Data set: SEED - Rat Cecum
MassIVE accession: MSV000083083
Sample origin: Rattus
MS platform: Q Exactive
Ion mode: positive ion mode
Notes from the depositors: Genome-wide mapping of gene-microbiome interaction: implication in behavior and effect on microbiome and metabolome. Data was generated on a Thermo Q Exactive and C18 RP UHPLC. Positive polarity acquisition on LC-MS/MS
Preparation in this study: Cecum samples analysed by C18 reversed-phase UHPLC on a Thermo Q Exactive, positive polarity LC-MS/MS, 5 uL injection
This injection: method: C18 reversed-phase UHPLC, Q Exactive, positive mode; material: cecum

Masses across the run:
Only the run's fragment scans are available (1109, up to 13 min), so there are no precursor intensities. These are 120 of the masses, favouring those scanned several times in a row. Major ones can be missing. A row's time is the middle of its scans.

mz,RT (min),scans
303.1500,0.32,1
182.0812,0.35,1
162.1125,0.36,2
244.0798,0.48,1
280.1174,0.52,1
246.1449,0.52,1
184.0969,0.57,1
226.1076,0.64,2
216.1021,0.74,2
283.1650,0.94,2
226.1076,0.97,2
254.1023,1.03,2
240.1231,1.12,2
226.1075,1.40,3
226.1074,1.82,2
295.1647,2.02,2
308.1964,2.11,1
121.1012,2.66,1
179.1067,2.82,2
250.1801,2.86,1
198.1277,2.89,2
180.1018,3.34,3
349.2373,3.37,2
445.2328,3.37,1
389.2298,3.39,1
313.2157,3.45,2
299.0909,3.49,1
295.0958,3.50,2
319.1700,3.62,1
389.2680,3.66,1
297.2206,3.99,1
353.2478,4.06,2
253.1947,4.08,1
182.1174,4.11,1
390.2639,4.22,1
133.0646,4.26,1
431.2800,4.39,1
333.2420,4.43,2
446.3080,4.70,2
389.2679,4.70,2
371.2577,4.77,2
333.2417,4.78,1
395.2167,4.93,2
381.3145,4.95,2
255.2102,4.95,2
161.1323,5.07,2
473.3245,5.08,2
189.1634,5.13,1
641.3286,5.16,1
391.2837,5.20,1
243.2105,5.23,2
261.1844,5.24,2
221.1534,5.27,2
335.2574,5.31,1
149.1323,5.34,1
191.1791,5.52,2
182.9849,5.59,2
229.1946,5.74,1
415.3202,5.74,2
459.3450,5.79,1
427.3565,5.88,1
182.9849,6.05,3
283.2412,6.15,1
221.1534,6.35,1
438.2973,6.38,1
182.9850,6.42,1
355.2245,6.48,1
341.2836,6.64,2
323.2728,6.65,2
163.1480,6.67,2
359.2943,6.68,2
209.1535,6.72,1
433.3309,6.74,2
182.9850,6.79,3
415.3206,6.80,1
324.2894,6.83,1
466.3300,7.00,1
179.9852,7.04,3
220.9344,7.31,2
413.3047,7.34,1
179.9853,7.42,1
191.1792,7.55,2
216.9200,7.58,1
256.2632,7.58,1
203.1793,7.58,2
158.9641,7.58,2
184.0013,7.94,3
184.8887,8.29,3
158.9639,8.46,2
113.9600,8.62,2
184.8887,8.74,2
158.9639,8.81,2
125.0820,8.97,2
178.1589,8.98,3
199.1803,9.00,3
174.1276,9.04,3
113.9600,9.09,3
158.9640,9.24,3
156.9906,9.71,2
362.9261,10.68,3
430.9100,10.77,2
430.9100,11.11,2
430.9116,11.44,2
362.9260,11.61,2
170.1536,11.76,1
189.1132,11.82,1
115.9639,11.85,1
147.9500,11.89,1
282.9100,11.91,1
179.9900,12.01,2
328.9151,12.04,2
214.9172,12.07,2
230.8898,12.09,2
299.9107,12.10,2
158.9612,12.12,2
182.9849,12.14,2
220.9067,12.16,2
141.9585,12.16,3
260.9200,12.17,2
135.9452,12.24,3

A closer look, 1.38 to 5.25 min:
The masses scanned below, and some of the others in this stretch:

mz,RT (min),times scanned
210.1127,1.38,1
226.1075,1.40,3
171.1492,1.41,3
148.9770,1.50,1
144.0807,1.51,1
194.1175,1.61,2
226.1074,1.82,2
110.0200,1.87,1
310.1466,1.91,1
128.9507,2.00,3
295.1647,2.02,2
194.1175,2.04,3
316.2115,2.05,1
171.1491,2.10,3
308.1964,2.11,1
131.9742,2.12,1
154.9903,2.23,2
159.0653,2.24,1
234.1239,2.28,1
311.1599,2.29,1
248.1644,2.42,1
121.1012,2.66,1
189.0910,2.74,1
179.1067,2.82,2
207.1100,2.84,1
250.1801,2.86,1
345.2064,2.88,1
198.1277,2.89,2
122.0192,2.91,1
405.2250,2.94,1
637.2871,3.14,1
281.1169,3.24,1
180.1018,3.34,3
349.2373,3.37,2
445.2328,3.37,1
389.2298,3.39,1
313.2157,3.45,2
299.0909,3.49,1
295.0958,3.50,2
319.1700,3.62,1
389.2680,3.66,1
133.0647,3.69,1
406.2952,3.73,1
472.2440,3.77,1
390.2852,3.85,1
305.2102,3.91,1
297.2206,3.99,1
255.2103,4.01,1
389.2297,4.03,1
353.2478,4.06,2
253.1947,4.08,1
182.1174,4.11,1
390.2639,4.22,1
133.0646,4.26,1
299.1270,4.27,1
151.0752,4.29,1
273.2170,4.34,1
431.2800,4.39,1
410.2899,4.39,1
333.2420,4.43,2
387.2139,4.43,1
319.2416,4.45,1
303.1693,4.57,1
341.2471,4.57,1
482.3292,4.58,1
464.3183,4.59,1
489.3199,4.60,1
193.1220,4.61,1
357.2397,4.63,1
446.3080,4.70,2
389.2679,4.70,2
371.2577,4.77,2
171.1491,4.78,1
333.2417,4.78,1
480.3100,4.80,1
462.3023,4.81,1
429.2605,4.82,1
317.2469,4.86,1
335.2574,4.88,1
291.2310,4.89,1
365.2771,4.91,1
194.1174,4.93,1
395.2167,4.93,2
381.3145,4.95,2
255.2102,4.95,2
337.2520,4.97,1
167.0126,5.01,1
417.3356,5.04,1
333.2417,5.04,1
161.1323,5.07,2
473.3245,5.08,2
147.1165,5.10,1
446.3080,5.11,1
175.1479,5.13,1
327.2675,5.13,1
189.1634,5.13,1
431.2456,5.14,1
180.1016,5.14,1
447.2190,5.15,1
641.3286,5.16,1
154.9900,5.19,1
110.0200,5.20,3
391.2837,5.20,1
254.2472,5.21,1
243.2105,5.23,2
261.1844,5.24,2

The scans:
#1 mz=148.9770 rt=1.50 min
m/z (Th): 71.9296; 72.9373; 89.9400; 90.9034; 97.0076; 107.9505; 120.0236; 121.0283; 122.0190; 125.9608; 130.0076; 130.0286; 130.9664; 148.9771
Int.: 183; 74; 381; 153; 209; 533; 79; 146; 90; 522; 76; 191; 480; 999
Likely inorganic or metal-containing ion.

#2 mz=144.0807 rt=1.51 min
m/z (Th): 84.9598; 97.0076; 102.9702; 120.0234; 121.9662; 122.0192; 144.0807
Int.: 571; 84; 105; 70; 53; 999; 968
Likely inorganic or metal-containing ion. This scan alone may not settle the call.

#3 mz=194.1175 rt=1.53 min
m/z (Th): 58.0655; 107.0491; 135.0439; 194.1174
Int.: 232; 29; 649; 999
Tentatively (4-carboxyphenyl)methyl-trimethylazanium, C[N+](C)(C)Cc1ccc(C(=O)O)cc1 (C11H16NO2, [M]+).
Annotated peaks:
- 58.0655 C3H8N+
- 107.0491 C7H7O+ (C4H9NO lost)
- 135.0439 C8H7O2+ (C3H9N lost)
- 194.1174 precursor
Ranked candidates for C11H16NO2 [M]+:
- (4-carboxyphenyl)methyl-trimethylazanium, C[N+](C)(C)Cc1ccc(C(=O)O)cc1 0.58
- (3-carboxyphenyl)methyl-trimethylazanium, C[N+](C)(C)Cc1cccc(C(=O)O)c1 0.06
- not listed 0.36

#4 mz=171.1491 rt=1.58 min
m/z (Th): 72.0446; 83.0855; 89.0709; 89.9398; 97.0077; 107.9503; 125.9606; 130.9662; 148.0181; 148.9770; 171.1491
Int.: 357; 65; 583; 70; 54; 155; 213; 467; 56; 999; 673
Ion formula probably C9H19N2O+. Some main peaks are unassigned, so the spectrum may be mixed.

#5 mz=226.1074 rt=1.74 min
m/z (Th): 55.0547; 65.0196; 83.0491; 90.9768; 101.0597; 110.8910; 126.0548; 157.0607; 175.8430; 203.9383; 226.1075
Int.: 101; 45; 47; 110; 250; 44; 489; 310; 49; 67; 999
Ion C11H16NO4+, likely [M+H]+ of C11H15NO4; structure open. This scan alone may not settle the call.
Annotated peaks:
- 55.0547 C4H7+
- 83.0491 C5H7O+
- 101.0597 C5H9O2+
- 126.0548 C6H8NO2+
- 226.1075 precursor
Ranked candidates for C11H15NO4 [M+H]+:
- Cc1c(O)c(=O)ccn1C1CCC(CO)O1 0.18
- Cc1cn(C2CCC(CO)O2)c(=O)cc1O 0.03
- not listed 0.79

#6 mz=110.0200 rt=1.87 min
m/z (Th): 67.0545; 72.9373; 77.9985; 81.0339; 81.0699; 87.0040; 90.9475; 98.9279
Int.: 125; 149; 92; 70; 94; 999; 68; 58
Likely inorganic or metal-containing ion. This scan alone may not settle the call.

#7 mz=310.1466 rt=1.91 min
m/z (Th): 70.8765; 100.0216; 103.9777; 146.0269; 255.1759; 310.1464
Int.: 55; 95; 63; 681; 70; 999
Ion formula probably C16H24NO3S+. This scan alone may not settle the call.
Annotated peaks:
- 100.0216 C4H6NS+
- 146.0269 C5H8NO2S+
- 310.1464 precursor
Ranked candidates for C16H23NO3S [M+H]+:
- CCC(C)(C)c1ccc(OCC2NC(C(=O)O)CS2)cc1 0.24
- Cc1ccc(C(C)(C)C)c(OCC2NC(C(=O)O)CS2)c1 0.07
- not listed 0.69

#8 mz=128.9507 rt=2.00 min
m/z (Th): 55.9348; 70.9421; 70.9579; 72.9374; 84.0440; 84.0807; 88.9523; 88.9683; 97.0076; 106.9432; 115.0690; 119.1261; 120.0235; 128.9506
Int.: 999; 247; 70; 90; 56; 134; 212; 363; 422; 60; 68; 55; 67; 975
Likely inorganic or metal-containing ion.

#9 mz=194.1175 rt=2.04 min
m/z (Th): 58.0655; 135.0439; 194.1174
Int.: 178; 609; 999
Tentatively (4-carboxyphenyl)methyl-trimethylazanium, C[N+](C)(C)Cc1ccc(C(=O)O)cc1 (C11H16NO2, [M]+).
Annotated peaks:
- 58.0655 C3H8N+
- 135.0439 C8H7O2+ (C3H9N lost)
- 194.1174 precursor
Ranked candidates for C11H16NO2 [M]+:
- (4-carboxyphenyl)methyl-trimethylazanium, C[N+](C)(C)Cc1ccc(C(=O)O)cc1 0.57
- (3-carboxyphenyl)methyl-trimethylazanium, C[N+](C)(C)Cc1cccc(C(=O)O)c1 0.06
- not listed 0.37

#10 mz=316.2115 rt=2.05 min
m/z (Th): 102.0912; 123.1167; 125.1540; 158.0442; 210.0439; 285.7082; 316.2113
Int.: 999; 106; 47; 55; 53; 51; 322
Ion formula probably C16H30NO5+.
Annotated peaks:
- 102.0912 C5H12NO+
- 123.1167 C9H15+
- 158.0442 C6H8NO4+
- 316.2113 precursor

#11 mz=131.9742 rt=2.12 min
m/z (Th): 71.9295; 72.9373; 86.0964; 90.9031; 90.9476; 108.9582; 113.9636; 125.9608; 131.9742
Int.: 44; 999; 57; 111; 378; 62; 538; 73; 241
Likely inorganic or metal-containing ion.

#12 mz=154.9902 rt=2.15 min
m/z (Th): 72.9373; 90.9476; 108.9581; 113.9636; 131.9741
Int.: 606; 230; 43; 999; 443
Likely inorganic or metal-containing ion.

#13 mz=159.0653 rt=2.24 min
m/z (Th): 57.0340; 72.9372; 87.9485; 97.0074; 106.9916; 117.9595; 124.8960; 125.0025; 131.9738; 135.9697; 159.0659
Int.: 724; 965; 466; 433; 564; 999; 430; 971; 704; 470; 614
Ion formula probably C7H11O4+. This scan alone may not settle the call.

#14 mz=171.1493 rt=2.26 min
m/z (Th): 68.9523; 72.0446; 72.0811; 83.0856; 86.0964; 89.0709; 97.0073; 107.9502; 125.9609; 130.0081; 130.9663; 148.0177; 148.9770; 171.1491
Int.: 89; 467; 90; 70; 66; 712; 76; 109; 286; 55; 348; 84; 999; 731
Ion formula probably C9H19N2O+.

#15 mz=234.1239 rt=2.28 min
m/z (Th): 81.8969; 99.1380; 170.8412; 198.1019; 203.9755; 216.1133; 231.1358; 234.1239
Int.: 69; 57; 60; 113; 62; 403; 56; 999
Ion formula probably C12H16N3O2+.
Annotated peaks:
- 198.1019 C12H12N3+ (2 H2O lost)
- 216.1133 C12H14N3O+ (H2O lost)
- 234.1239 precursor

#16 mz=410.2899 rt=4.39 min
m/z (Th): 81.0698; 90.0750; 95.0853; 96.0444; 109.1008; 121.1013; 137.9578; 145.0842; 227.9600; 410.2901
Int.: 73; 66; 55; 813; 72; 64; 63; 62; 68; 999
Composition C23H40NO5+; not identified further. This scan alone may not settle the call.
Annotated peaks:
- 81.0698 C6H9+
- 95.0853 C7H11+
- 96.0444 C5H6NO+
- 109.1008 C8H13+
- 121.1013 C9H13+
- 410.2901 precursor

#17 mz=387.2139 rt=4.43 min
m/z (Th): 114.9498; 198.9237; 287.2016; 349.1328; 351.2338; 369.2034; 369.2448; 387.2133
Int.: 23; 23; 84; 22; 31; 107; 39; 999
Ion C21H32NaO5+, likely [M+Na]+ of C21H32O5; structure open.
Annotated peaks:
- 287.2016 C19H27O2+
- 369.2034 C21H30NaO4+ (H2O lost)
- 387.2133 precursor
Ranked candidates for C21H32O5 [M+Na]+:
- Tetrahydrocortisone, CC12CCC(O)CC1CCC1C2C(=O)CC2(C)C1CCC2(O)C(=O)CO 0.20
- not listed 0.80

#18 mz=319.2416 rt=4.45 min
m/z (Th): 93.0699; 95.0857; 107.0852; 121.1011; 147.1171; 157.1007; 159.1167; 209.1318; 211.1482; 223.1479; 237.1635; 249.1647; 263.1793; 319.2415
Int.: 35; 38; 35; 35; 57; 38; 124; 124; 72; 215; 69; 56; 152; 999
Ion formula probably C24H31+.
Annotated peaks:
- 93.0699 C7H9+
- 95.0857 C7H11+
- 107.0852 C8H11+
- 121.1011 C9H13+
- 147.1171 C11H15+
- 157.1007 C12H13+
- 159.1167 C12H15+
- 209.1318 C16H17+
- 211.1482 C16H19+
- 223.1479 C17H19+ (C7H12 lost)
- 237.1635 C18H21+ (C6H10 lost)
- 249.1647 C19H21+ (C5H10 lost)
- 263.1793 C20H23+ (C4H8 lost)
- 319.2415 precursor

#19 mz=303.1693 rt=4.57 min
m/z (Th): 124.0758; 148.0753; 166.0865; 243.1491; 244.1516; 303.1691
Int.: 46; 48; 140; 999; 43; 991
[M+H]+ of C17H22N2O3; a weak lead is CCC1=C(C)C(=O)NC1=Cc1[nH]c(C)c(CCC(=O)O)c1C or something close to it. Class: Tetrapyrroles and derivatives.
Annotated peaks:
- 124.0758 C7H10NO+
- 148.0753 C9H10NO+
- 166.0865 C9H12NO2+
- 243.1491 C15H19N2O+ (C2H4O2 lost)
- 303.1691 precursor
Ranked candidates for C17H22N2O3 [M+H]+:
- CCC1=C(C)C(=O)NC1=Cc1[nH]c(C)c(CCC(=O)O)c1C 0.29
- CCC1=C(CC)C(=Cc2[nH]cc(CCC(=O)O)c2C)NC1=O 0.05
- CCC1=C(C)C(=O)NC1=Cc1cc(C)c(CCCC(=O)O)[nH]1 0.04
- not listed 0.62

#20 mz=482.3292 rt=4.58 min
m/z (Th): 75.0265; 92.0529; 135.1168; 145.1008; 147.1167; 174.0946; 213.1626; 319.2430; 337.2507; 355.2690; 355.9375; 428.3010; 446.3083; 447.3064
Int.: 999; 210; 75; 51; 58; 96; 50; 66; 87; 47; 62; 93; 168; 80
Ion C27H48NO4S+, likely [M+H]+ of C27H47NO4S; structure open. Class: Steroids and steroid derivatives.
Annotated peaks:
- 75.0265 C3H7S+
- 92.0529 C3H10NS+
- 135.1168 C10H15+
- 145.1008 C11H13+
- 147.1167 C11H15+
- 174.0946 C8H16NOS+
- 319.2430 C24H31+
- 446.3083 C27H44NO2S+ (2 H2O lost)
Ranked candidates for C27H47NO4S [M+H]+:
- CSCCNC(=O)CCC(C)C1CCC2C3C(O)C(O)C4CC(O)CCC4(C)C3CCC12C 0.45
- CSCCNC(=O)CCC(C)C1CCC2C3C(O)CC4CC(O)CCC4(C)C3CC(O)C12C 0.21
- not listed 0.34

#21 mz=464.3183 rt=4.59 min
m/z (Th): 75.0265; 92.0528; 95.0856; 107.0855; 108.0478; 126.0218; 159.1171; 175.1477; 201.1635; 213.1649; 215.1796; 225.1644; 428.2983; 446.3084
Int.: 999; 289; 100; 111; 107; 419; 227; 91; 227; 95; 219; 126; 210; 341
Ion formula probably C27H46NO3S+. Class: Steroids and steroid derivatives.
Annotated peaks:
- 75.0265 C3H7S+
- 92.0528 C3H10NS+
- 95.0856 C7H11+
- 107.0855 C8H11+
- 108.0478 C3H10NOS+
- 126.0218 C2H8NO3S+
- 159.1171 C12H15+
- 175.1477 C13H19+
- 201.1635 C15H21+
- 215.1796 C16H23+
- 225.1644 C17H21+
- 428.2983 C27H42NOS+ (2 H2O lost)
- 446.3084 C27H44NO2S+ (H2O lost)

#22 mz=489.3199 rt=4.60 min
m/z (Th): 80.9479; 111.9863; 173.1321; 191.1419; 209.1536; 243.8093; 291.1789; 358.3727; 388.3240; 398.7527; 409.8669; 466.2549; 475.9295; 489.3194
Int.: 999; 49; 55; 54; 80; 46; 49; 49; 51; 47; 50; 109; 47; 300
Ion formula probably C29H45O6+. This scan alone may not settle the call. Some main peaks are unassigned, so the spectrum may be mixed.

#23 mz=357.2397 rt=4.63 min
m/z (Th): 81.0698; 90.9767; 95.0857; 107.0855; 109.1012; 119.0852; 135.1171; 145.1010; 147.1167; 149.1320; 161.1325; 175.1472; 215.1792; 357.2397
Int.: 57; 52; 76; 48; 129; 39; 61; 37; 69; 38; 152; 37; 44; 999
Ion formula probably C21H34NaO3+. This scan alone may not settle the call.
Annotated peaks:
- 81.0698 C6H9+
- 95.0857 C7H11+
- 107.0855 C8H11+
- 109.1012 C8H13+
- 119.0852 C9H11+
- 135.1171 C10H15+
- 145.1010 C11H13+
- 147.1167 C11H15+
- 149.1320 C11H17+
- 161.1325 C12H17+
- 175.1472 C13H19+
- 215.1792 C16H23+
- 357.2397 precursor
Ranked candidates for C21H34O3 [M+Na]+:
- CC(=O)C1CCC2C3CC(O)C4CC(O)CCC4(C)C3CCC12C 0.11
- 5alpha-pregnan-3alpha,11beta-diol-20-one, CC(=O)C1CCC2C3CCC4CC(O)CCC4(C)C3C(O)CC12C 0.04
- CC(=O)C1(O)CCC2C3CCC4CC(O)CCC4(C)C3CCC21C 0.03
- not listed 0.82

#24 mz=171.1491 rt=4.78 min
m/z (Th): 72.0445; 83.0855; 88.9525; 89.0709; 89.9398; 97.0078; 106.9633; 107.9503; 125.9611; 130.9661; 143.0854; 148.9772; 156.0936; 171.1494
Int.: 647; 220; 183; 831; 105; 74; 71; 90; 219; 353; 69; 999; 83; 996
Ion formula probably C9H19N2O+.

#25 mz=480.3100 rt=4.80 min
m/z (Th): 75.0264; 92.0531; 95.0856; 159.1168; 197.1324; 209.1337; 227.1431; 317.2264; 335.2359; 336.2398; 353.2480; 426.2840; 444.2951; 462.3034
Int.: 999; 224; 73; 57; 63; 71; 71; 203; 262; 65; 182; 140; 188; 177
Low-mass fragments fit 159.1168 C12H15+, 95.0856 C7H11+.

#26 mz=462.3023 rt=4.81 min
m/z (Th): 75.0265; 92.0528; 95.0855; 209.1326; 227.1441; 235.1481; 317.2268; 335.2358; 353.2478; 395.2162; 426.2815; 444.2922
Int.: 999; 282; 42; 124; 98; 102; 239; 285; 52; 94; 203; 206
Tentatively CSCCNC(=O)CCC(C)C1CCC2C3C(=O)CC4CC(O)CCC4(C)C3CC(O)C12C (C27H45NO4S, [M+H-H2O]+).
Annotated peaks:
- 75.0265 C3H7S+
- 92.0528 C3H10NS+
- 95.0855 C7H11+
- 209.1326 C16H17+
- 235.1481 C18H19+
- 317.2268 C24H29+
- 335.2358 C24H31O+
- 353.2478 C24H33O2+
- 426.2815 C27H40NOS+ (2 H2O lost)
- 444.2922 C27H42NO2S+ (H2O lost)
Ranked candidates for C27H45NO4S [M+H-H2O]+:
- CSCCNC(=O)CCC(C)C1CCC2C3C(=O)CC4CC(O)CCC4(C)C3CC(O)C12C 0.57
- not listed 0.43

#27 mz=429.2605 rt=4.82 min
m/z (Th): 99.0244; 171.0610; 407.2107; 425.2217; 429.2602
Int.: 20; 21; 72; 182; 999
Ion formula probably C24H38NaO5+. This scan alone may not settle the call.

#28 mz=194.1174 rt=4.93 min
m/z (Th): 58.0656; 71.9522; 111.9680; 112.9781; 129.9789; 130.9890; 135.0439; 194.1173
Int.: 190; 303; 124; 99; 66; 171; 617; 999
Ion C11H16NO2+, likely [M]+ of C11H16NO2; structure open.
Annotated peaks:
- 58.0656 C3H8N+
- 135.0439 C8H7O2+ (C3H9N lost)
- 194.1173 precursor
Ranked candidates for C11H16NO2 [M]+:
- (4-carboxyphenyl)methyl-trimethylazanium, C[N+](C)(C)Cc1ccc(C(=O)O)cc1 0.48
- (3-carboxyphenyl)methyl-trimethylazanium, C[N+](C)(C)Cc1cccc(C(=O)O)c1 0.03
- not listed 0.49

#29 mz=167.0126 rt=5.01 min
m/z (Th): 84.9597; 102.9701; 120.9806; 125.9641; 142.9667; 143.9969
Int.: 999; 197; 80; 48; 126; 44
Likely inorganic or metal-containing ion.

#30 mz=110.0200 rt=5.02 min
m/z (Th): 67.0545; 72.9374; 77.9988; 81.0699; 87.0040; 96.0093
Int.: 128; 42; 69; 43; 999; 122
Likely inorganic or metal-containing ion. This scan alone may not settle the call.

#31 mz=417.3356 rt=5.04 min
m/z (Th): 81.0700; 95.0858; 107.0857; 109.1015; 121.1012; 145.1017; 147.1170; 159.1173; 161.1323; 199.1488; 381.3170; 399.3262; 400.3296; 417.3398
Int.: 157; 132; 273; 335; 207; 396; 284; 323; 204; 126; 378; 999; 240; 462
Ion C27H45O3+, likely [M+H-2H2O]+ of C27H48O5; structure open. Class: Steroids and steroid derivatives.
Annotated peaks:
- 81.0700 C6H9+
- 95.0858 C7H11+
- 107.0857 C8H11+
- 109.1015 C8H13+
- 121.1012 C9H13+
- 145.1017 C11H13+
- 147.1170 C11H15+
- 159.1173 C12H15+
- 161.1323 C12H17+
- 199.1488 C15H19+
- 399.3262 C27H43O2+ (H2O lost)
- 417.3398 precursor
Ranked candidates for C27H48O5 [M+H-2H2O]+:
- CC(CO)CC(O)CC(C)C1CCC2C3C(O)CC4CC(O)CCC4(C)C3CC(O)C12C 0.06
- Latimerol, CC(CCCC(CO)CO)C1CCC2C3C(O)CC4CC(O)CCC4(C)C3CC(O)C12C 0.05
- 5beta-Bufol, CC(CCCC(C)(O)CO)C1CCC2C3C(O)CC4CC(O)CCC4(C)C3CC(O)C12C 0.04
- not listed 0.85

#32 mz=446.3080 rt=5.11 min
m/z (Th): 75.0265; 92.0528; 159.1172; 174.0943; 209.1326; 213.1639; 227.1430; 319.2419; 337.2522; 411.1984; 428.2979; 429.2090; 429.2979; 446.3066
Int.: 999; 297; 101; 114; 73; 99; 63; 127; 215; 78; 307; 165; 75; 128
Tentatively CSCCNC(=O)CCC(C)C1CCC2C3C(O)CC4CC(O)CCC4(C)C3CC(O)C12C (C27H47NO4S, [M+H-2H2O]+).
Annotated peaks:
- 75.0265 C3H7S+
- 92.0528 C3H10NS+
- 159.1172 C12H15+
- 174.0943 C8H16NOS+
- 209.1326 C16H17+
- 213.1639 C16H21+
- 227.1430 C16H19O+
- 319.2419 C24H31+
- 337.2522 C24H33O+
- 428.2979 C27H42NOS+ (H2O lost)
- 446.3066 precursor
Ranked candidates for C27H47NO4S [M+H-2H2O]+:
- CSCCNC(=O)CCC(C)C1CCC2C3C(O)CC4CC(O)CCC4(C)C3CC(O)C12C 0.67
- not listed 0.33

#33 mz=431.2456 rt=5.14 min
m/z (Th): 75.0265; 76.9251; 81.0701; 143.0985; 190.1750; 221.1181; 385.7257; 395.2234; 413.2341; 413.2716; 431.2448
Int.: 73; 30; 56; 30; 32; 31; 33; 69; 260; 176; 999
Losses from the precursor: H2O to 413.2341, 2 H2O to 395.2234. Low-mass fragments fit 81.0701 C6H9+.

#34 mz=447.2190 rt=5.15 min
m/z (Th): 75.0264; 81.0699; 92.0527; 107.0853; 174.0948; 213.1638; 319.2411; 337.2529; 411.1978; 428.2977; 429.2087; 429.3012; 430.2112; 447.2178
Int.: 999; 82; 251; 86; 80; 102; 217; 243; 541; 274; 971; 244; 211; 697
Ranked ion formulas (unconfirmed): C25H35O5S+ 0.26. Losses from the precursor: H2O to 429.2087, 2 H2O to 411.1978. Low-mass fragments fit 107.0853 C8H11+, 81.0699 C6H9+.

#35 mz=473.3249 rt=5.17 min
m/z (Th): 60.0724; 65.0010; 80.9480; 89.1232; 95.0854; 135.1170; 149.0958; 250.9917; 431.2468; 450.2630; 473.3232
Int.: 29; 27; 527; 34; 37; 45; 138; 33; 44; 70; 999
Composition C29H45O5+; not identified further. This scan alone may not settle the call.

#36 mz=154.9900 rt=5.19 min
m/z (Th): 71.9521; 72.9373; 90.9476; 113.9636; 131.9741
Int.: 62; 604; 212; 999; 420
Likely inorganic or metal-containing ion.

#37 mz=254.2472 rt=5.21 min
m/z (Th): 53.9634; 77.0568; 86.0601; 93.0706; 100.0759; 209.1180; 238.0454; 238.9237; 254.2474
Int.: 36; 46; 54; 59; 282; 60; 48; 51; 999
Ion formula probably C16H32NO+.
Annotated peaks:
- 86.0601 C4H8NO+
- 93.0706 C7H9+
- 100.0759 C5H10NO+
- 254.2474 precursor

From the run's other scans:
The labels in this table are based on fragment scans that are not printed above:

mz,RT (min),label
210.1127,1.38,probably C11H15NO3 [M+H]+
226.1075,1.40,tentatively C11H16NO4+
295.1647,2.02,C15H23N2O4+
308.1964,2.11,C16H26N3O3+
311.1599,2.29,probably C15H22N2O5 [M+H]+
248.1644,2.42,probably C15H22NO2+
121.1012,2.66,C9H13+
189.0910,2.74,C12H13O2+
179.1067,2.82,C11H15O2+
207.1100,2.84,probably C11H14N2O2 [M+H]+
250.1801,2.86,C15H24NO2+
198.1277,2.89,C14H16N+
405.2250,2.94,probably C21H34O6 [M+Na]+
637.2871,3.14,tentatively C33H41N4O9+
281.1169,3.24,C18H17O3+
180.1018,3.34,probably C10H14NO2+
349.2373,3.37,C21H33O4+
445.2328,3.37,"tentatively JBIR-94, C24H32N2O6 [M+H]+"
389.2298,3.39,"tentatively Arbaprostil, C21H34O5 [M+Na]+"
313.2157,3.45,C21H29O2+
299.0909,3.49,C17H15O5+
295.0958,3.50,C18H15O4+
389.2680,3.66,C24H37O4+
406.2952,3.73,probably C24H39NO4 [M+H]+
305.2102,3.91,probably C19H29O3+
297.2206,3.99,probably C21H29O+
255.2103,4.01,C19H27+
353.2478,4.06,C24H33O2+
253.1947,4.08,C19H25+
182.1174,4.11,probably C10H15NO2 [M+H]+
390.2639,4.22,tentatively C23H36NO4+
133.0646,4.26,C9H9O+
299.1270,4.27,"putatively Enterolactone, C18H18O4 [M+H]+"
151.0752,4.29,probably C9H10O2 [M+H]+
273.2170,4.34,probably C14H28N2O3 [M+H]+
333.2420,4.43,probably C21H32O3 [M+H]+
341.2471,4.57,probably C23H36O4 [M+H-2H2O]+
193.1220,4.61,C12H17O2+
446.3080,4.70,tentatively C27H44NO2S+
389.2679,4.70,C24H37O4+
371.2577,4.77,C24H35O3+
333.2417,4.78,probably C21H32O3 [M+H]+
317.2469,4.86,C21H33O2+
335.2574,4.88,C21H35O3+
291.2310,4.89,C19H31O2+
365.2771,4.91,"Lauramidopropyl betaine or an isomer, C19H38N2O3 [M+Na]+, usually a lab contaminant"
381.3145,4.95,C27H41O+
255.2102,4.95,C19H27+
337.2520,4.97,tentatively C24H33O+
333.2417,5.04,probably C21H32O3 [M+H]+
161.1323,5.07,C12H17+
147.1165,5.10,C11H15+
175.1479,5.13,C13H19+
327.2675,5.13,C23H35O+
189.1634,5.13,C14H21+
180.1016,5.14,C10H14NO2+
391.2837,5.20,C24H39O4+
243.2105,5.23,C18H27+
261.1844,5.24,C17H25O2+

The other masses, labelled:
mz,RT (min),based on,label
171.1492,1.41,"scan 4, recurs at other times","tentatively C9H19N2O+ (the spectrum may be mixed) (perhaps background, or a peak's tail)"
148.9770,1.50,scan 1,probably an inorganic or metal-containing ion
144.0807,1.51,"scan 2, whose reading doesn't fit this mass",unknown
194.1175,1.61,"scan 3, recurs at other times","tentatively (4-carboxyphenyl)methyl-trimethylazanium, C11H16NO2 [M]+, usually a lab contaminant (perhaps background, or a peak's tail)"
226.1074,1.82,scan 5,probably C11H15NO4 [M+H]+
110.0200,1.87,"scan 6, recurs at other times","probably an inorganic or metal-containing ion (perhaps background, or a peak's tail)"
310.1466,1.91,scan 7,tentatively C16H24NO3S+
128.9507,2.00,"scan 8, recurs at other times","probably an inorganic or metal-containing ion (perhaps background, or a peak's tail)"
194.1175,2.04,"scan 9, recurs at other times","tentatively (4-carboxyphenyl)methyl-trimethylazanium, C11H16NO2 [M]+, usually a lab contaminant (perhaps background, or a peak's tail)"
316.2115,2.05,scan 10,tentatively C16H30NO5+
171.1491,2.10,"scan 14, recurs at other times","tentatively C9H19N2O+ (perhaps background, or a peak's tail)"
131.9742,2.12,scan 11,probably an inorganic or metal-containing ion
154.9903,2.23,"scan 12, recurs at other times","probably an inorganic or metal-containing ion (perhaps background, or a peak's tail)"
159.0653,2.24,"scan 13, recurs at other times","tentatively C7H11O4+ (perhaps background, or a peak's tail)"
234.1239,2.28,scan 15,tentatively C12H16N3O2+
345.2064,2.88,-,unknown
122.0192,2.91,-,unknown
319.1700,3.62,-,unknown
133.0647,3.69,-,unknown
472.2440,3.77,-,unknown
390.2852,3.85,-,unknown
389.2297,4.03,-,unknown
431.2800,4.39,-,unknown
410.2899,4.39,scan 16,probably C23H40NO5+
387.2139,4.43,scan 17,probably C21H32O5 [M+Na]+
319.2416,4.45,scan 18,tentatively C24H31+
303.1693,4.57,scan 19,"tentatively CCC1=C(C)C(=O)NC1=Cc1[nH]c(C)c(CCC(=O)O)c1C or an isomer, C17H22N2O3 [M+H]+"
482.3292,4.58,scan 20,probably C27H47NO4S [M+H]+
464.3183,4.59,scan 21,tentatively C27H46NO3S+
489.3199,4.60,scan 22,tentatively C29H45O6+ (the spectrum may be mixed)
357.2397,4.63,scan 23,tentatively C21H34NaO3+
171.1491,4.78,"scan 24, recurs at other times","tentatively C9H19N2O+ (perhaps background, or a peak's tail)"
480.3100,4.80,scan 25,unknown
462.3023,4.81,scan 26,"tentatively CSCCNC(=O)CCC(C)C1CCC2C3C(=O)CC4CC(O)CCC4(C)C3CC(O)C12C, C27H45NO4S [M+H-H2O]+"
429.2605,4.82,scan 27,tentatively C24H38NaO5+
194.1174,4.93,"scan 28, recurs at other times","probably C11H16NO2 [M]+ (perhaps background, or a peak's tail)"
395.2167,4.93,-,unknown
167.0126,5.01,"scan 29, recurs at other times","probably an inorganic or metal-containing ion (perhaps background, or a peak's tail)"
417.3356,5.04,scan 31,probably C27H48O5 [M+H-2H2O]+
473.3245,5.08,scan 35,probably C29H45O5+
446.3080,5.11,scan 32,"tentatively CSCCNC(=O)CCC(C)C1CCC2C3C(O)CC4CC(O)CCC4(C)C3CC(O)C12C, C27H47NO4S [M+H-2H2O]+"
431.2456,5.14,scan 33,unknown
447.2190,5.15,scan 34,unknown
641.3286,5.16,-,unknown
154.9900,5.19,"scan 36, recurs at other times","probably an inorganic or metal-containing ion (perhaps background, or a peak's tail)"
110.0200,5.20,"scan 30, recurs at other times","probably an inorganic or metal-containing ion (perhaps background, or a peak's tail)"
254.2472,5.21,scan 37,tentatively C16H32NO+